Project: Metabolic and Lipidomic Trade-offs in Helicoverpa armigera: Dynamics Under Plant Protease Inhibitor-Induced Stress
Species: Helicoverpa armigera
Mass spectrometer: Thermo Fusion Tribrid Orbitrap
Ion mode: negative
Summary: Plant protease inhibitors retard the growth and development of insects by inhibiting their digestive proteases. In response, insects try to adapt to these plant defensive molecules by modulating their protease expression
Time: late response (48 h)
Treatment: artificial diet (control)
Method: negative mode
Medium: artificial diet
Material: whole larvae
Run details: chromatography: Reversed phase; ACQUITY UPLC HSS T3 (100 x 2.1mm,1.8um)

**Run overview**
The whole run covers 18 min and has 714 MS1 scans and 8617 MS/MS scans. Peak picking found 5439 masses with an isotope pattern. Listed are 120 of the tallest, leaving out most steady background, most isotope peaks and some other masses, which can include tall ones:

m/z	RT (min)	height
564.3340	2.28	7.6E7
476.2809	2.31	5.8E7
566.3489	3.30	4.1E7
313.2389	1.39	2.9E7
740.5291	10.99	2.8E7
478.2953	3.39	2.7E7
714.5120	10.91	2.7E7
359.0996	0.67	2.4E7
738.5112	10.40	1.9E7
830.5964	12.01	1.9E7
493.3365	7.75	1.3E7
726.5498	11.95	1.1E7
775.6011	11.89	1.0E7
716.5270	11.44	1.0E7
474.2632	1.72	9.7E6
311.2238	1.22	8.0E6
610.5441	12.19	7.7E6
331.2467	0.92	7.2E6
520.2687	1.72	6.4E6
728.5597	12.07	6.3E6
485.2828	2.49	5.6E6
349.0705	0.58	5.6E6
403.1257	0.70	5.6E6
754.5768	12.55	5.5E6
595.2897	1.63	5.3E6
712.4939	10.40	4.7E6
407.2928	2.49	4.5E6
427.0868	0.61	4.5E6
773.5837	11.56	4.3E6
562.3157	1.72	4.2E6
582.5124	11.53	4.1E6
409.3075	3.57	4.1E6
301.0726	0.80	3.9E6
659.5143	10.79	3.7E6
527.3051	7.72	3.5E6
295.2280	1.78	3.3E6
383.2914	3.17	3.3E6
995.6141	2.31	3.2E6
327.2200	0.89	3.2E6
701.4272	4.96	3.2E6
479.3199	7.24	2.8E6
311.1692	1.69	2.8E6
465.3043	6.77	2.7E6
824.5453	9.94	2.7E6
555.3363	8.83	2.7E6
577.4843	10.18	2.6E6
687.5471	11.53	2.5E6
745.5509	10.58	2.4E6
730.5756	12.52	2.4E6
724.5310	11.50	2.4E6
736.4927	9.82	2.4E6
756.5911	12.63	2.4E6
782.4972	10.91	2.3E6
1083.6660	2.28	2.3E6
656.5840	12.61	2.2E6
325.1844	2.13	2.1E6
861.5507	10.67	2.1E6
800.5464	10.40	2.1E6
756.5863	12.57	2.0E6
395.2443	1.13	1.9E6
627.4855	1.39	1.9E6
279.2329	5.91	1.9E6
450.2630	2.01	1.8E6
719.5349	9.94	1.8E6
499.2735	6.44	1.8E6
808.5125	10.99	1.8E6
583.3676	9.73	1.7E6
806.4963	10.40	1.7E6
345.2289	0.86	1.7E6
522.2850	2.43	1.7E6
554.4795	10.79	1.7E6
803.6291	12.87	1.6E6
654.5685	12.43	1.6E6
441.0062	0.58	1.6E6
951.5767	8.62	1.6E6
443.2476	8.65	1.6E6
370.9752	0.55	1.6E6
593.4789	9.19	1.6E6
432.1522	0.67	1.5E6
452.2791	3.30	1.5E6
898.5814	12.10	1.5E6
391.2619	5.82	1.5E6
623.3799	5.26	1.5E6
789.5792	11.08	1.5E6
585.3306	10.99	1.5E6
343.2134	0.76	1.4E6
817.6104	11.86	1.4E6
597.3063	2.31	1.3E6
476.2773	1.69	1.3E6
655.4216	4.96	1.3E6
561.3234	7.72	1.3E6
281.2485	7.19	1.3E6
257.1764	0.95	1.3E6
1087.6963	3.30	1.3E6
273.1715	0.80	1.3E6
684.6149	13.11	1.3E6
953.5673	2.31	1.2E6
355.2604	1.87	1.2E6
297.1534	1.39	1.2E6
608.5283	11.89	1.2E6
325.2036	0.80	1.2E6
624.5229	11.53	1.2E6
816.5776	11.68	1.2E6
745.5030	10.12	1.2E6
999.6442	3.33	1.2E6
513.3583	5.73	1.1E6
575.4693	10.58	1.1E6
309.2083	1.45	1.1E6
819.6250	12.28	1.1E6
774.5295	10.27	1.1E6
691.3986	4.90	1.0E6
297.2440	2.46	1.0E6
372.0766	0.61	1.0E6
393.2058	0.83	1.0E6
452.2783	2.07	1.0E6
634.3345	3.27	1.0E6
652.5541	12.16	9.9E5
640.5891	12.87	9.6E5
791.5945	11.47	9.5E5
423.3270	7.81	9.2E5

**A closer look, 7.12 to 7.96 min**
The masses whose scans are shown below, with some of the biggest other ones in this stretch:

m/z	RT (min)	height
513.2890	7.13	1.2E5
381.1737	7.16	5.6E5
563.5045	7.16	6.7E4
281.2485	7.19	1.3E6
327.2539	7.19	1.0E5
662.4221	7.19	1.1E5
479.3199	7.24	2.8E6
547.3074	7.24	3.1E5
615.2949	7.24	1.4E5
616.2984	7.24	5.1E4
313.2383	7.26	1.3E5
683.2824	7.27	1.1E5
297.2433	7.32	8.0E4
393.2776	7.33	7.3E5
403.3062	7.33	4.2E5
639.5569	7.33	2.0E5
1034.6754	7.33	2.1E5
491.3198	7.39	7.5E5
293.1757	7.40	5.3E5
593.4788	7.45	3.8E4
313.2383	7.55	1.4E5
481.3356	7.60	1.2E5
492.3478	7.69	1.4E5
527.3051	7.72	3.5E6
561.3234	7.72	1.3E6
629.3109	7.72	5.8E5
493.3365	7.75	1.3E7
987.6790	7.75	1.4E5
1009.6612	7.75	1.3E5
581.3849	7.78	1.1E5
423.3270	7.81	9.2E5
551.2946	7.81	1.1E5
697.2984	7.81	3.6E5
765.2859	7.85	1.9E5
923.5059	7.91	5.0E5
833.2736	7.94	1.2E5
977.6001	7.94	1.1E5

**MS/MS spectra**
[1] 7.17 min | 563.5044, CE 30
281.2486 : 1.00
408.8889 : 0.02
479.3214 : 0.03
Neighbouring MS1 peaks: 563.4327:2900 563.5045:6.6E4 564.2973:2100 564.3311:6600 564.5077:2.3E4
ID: Best ion formula, uncertain: C36H67O4-. Estimated probability 0.86.
Peak formulas, by exact mass: m/z 281.2486 C18H33O2-

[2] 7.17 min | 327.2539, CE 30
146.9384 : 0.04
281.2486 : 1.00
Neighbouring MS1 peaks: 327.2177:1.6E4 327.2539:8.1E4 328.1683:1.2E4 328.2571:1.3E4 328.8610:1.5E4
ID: Ion formula C19H35O4-; adduct and structure open. Estimated probability 0.99. Likely class: Fatty Acyls.
Peak formulas, by exact mass: m/z 281.2486 C18H33O2-

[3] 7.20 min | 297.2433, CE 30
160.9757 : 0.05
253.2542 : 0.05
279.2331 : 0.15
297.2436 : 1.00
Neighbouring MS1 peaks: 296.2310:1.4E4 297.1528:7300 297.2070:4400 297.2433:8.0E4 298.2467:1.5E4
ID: Ion formula C18H33O3-; adduct and structure open. Estimated probability 1.00.
Peak formulas, by exact mass: m/z 253.2542 C17H33O- | m/z 279.2331 C18H31O2- | m/z 297.2436 C18H33O3- precursor

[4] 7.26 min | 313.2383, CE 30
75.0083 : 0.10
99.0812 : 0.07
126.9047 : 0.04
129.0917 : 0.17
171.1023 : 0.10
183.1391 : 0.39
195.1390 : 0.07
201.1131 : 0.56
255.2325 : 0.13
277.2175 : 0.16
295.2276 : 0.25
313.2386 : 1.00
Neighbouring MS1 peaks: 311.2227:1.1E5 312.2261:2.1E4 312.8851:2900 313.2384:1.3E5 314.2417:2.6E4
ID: Ion formula C18H33O4-; adduct and structure open. Estimated probability 1.00.
Peak formulas, by exact mass: m/z 75.0083 C2H3O3- | m/z 99.0812 C6H11O- | m/z 129.0917 C7H13O2- | m/z 171.1023 C9H15O3- | m/z 183.1391 C11H19O2- | m/z 195.1390 C12H19O2- | m/z 201.1131 C10H17O4- | m/z 255.2325 C16H31O2- | m/z 277.2175 C18H29O2- | m/z 295.2276 C18H31O3- | m/z 313.2386 C18H33O4- precursor

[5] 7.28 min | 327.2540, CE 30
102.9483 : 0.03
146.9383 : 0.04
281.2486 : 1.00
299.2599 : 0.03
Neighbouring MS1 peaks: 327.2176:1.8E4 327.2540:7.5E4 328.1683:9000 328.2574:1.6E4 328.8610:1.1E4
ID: Ion formula C19H35O4-; adduct and structure open. Estimated probability 0.99.
Peak formulas, by exact mass: m/z 281.2486 C18H33O2-

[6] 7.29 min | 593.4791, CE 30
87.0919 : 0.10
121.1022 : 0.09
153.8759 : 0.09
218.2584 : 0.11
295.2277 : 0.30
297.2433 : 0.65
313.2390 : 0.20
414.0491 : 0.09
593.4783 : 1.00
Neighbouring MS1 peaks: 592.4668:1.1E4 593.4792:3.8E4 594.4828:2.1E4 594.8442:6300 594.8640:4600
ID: Ion formula C36H65O6-; adduct and structure open. Estimated probability 1.00. Likely class: Fatty Acyls.
Peak formulas, by exact mass: m/z 121.1022 C9H13- | m/z 295.2277 C18H31O3- | m/z 297.2433 C18H33O3- | m/z 313.2390 C18H33O4- | m/z 593.4783 C36H65O6- precursor

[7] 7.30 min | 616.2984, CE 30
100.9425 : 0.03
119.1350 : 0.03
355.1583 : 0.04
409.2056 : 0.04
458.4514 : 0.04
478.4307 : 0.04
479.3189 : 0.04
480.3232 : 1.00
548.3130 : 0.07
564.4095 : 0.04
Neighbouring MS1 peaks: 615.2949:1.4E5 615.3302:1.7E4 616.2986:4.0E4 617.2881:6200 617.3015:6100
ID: Formula candidates: C33H48NO6P2- 0.13.

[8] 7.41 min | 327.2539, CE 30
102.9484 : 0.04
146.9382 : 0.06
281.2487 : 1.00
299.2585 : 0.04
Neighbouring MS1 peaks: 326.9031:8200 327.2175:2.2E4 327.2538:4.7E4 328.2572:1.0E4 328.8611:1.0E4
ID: Ion formula C19H35O4-; adduct and structure open. Estimated probability 0.99.
Peak formulas, by exact mass: m/z 281.2487 C18H33O2- | m/z 299.2585 C18H35O3-

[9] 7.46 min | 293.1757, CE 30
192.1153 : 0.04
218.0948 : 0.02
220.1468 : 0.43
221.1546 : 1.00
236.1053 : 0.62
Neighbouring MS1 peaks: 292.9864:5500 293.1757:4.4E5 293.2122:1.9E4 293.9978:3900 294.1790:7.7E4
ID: Likely formula C17H26O4 ([M-H]-, ion C17H25O4-). Estimated probability 0.98.
Possible structures for C17H26O4 [M-H]- (probability): CC(C)(C)C1=CC(O)(CCC(=O)O)C=C(C(C)(C)C)C1=O 0.36 | CCOC(=O)C1=CC(O)(C(C)(C)C)C(=O)C(C(C)(C)C)=C1 0.04 | (3,5-ditert-butyl-4-hydroxyphenyl) 3-hydroxypropanoate, CC(C)(C)c1cc(OC(=O)CCO)cc(C(C)(C)C)c1O 0.04 | something else 0.56
Peak formulas, by exact mass: m/z 220.1468 C14H20O2-• | m/z 221.1546 C14H21O2- | m/z 236.1053 C13H16O4-•

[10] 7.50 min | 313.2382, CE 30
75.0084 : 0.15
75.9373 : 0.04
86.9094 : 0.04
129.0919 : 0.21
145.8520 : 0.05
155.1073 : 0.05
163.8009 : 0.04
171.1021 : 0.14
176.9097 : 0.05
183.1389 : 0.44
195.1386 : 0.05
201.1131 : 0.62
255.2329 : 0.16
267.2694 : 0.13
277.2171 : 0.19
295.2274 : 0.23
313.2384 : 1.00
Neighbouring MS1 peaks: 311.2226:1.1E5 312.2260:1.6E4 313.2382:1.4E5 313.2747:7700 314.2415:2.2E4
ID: Ion formula C18H33O4-; adduct and structure open. Estimated probability 1.00.
Peak formulas, by exact mass: m/z 75.0084 C2H3O3- | m/z 129.0919 C7H13O2- | m/z 155.1073 C9H15O2- | m/z 171.1021 C9H15O3- | m/z 183.1389 C11H19O2- | m/z 195.1386 C12H19O2- | m/z 201.1131 C10H17O4- | m/z 255.2329 C16H31O2- | m/z 277.2171 C18H29O2- | m/z 295.2274 C18H31O3- | m/z 313.2384 C18H33O4- precursor

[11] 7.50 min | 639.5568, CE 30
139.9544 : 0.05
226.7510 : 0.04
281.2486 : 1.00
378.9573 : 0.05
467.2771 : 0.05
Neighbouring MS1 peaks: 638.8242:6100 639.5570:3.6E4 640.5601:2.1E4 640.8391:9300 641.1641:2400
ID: Ion formula C39H75O6-; adduct and structure open. Estimated probability 0.92. Likely class: Glycerolipids.
Peak formulas, by exact mass: m/z 281.2486 C18H33O2-

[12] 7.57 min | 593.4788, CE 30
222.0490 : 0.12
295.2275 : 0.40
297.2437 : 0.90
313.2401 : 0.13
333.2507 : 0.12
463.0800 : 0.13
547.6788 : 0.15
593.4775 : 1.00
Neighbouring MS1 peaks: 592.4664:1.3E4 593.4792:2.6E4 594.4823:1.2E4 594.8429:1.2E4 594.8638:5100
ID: Ion formula C36H65O6-; adduct and structure open. Estimated probability 1.00. Likely class: Fatty Acyls.
Peak formulas, by exact mass: m/z 295.2275 C18H31O3- | m/z 297.2437 C18H33O3- | m/z 313.2401 C18H33O4- | m/z 593.4775 C36H65O6- precursor

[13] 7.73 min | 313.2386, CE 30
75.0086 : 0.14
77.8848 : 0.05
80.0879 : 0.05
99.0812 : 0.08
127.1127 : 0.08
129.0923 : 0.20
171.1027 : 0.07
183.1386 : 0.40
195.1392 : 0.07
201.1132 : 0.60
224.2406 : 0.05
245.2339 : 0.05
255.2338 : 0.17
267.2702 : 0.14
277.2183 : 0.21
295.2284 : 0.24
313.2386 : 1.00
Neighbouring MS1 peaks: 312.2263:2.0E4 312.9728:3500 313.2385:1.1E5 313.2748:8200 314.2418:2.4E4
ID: Ion formula C18H33O4-; adduct and structure open. Estimated probability 1.00. Likely class: Fatty Acyls.
Peak formulas, by exact mass: m/z 75.0086 C2H3O3- | m/z 99.0812 C6H11O- | m/z 127.1127 C8H15O- | m/z 129.0923 C7H13O2- | m/z 171.1027 C9H15O3- | m/z 183.1386 C11H19O2- | m/z 195.1392 C12H19O2- | m/z 201.1132 C10H17O4- | m/z 255.2338 C16H31O2- | m/z 277.2183 C18H29O2- | m/z 295.2284 C18H31O3- | m/z 313.2386 C18H33O4- precursor

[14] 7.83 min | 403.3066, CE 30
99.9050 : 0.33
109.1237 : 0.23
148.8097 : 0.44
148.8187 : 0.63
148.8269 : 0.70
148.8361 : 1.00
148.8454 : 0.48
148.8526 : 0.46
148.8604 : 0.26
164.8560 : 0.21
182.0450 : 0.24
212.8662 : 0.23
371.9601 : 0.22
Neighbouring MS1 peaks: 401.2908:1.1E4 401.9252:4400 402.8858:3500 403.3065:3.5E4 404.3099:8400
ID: Best ion formula, uncertain: C22H43O6-. A better scan would help confirm this. Much of the strong signal is not assigned to this ion.

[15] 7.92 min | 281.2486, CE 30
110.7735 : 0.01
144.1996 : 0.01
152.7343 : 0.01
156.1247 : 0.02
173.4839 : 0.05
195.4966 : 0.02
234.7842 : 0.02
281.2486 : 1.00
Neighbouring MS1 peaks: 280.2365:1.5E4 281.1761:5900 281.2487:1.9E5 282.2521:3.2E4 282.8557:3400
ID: Best ion formula, uncertain: C18H33O2-. A better scan would help confirm this.

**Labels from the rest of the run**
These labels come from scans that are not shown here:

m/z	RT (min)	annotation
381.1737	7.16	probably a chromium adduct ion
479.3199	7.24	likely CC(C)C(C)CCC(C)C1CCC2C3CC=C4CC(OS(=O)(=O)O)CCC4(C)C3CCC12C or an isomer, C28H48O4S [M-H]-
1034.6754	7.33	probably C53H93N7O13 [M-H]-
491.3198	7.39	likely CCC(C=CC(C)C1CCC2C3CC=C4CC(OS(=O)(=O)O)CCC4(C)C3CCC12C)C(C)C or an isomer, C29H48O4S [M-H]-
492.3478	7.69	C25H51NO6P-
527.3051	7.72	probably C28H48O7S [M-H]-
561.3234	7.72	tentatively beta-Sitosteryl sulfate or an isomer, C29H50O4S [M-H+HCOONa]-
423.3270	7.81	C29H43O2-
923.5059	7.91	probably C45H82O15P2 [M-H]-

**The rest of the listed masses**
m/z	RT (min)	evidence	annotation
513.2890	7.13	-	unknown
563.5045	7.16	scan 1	tentatively C36H67O4-
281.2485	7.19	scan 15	tentatively C18H33O2-
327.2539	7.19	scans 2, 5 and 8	C19H35O4-
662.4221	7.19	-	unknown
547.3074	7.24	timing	probably [M-H+HCOONa]- of the molecule that gives 479.3199 (C28H48O4S)
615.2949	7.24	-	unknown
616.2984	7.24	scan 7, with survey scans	probably an isotope peak of 615.2949
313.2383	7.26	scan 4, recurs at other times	C18H33O4- (perhaps background, or a peak's tail)
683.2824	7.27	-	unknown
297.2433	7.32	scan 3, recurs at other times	C18H33O3- (perhaps background, or a peak's tail)
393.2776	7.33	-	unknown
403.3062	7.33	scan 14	tentatively C22H43O6- (the spectrum may be mixed)
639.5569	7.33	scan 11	C39H75O6-
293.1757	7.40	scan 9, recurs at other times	probably C17H26O4 [M-H]- (perhaps background, or a peak's tail)
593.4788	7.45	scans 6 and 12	C36H65O6-
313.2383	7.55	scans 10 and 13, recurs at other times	C18H33O4- (perhaps background, or a peak's tail)
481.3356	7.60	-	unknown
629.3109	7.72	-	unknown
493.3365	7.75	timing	probably [M-H]- of the molecule that gives 561.3234 (tentatively beta-Sitosteryl sulfate or an isomer)
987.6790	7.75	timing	probably [2M-H]- of the molecule that gives 561.3234 (tentatively beta-Sitosteryl sulfate or an isomer)
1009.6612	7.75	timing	probably [2M+Na-2H]- of the molecule that gives 561.3234 (tentatively beta-Sitosteryl sulfate or an isomer)
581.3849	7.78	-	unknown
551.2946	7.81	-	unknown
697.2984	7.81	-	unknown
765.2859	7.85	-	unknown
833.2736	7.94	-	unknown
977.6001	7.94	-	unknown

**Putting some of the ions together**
- At 7.24 min, 2 masses probably come from one molecule, likely CC(C)C(C)CCC(C)C1CCC2C3CC=C4CC(OS(=O)(=O)O)CCC4(C)C3CCC12C or an isomer (C28H48O4S): 479.3199 [M-H]- and 547.3074 [M-H+HCOONa]-.
- At 7.72 min, 4 masses probably come from one molecule, tentatively beta-Sitosteryl sulfate or an isomer (C29H50O4S): 561.3234 [M-H+HCOONa]-, 493.3365 [M-H]-, 987.6790 [2M-H]- and 1009.6612 [2M+Na-2H]-.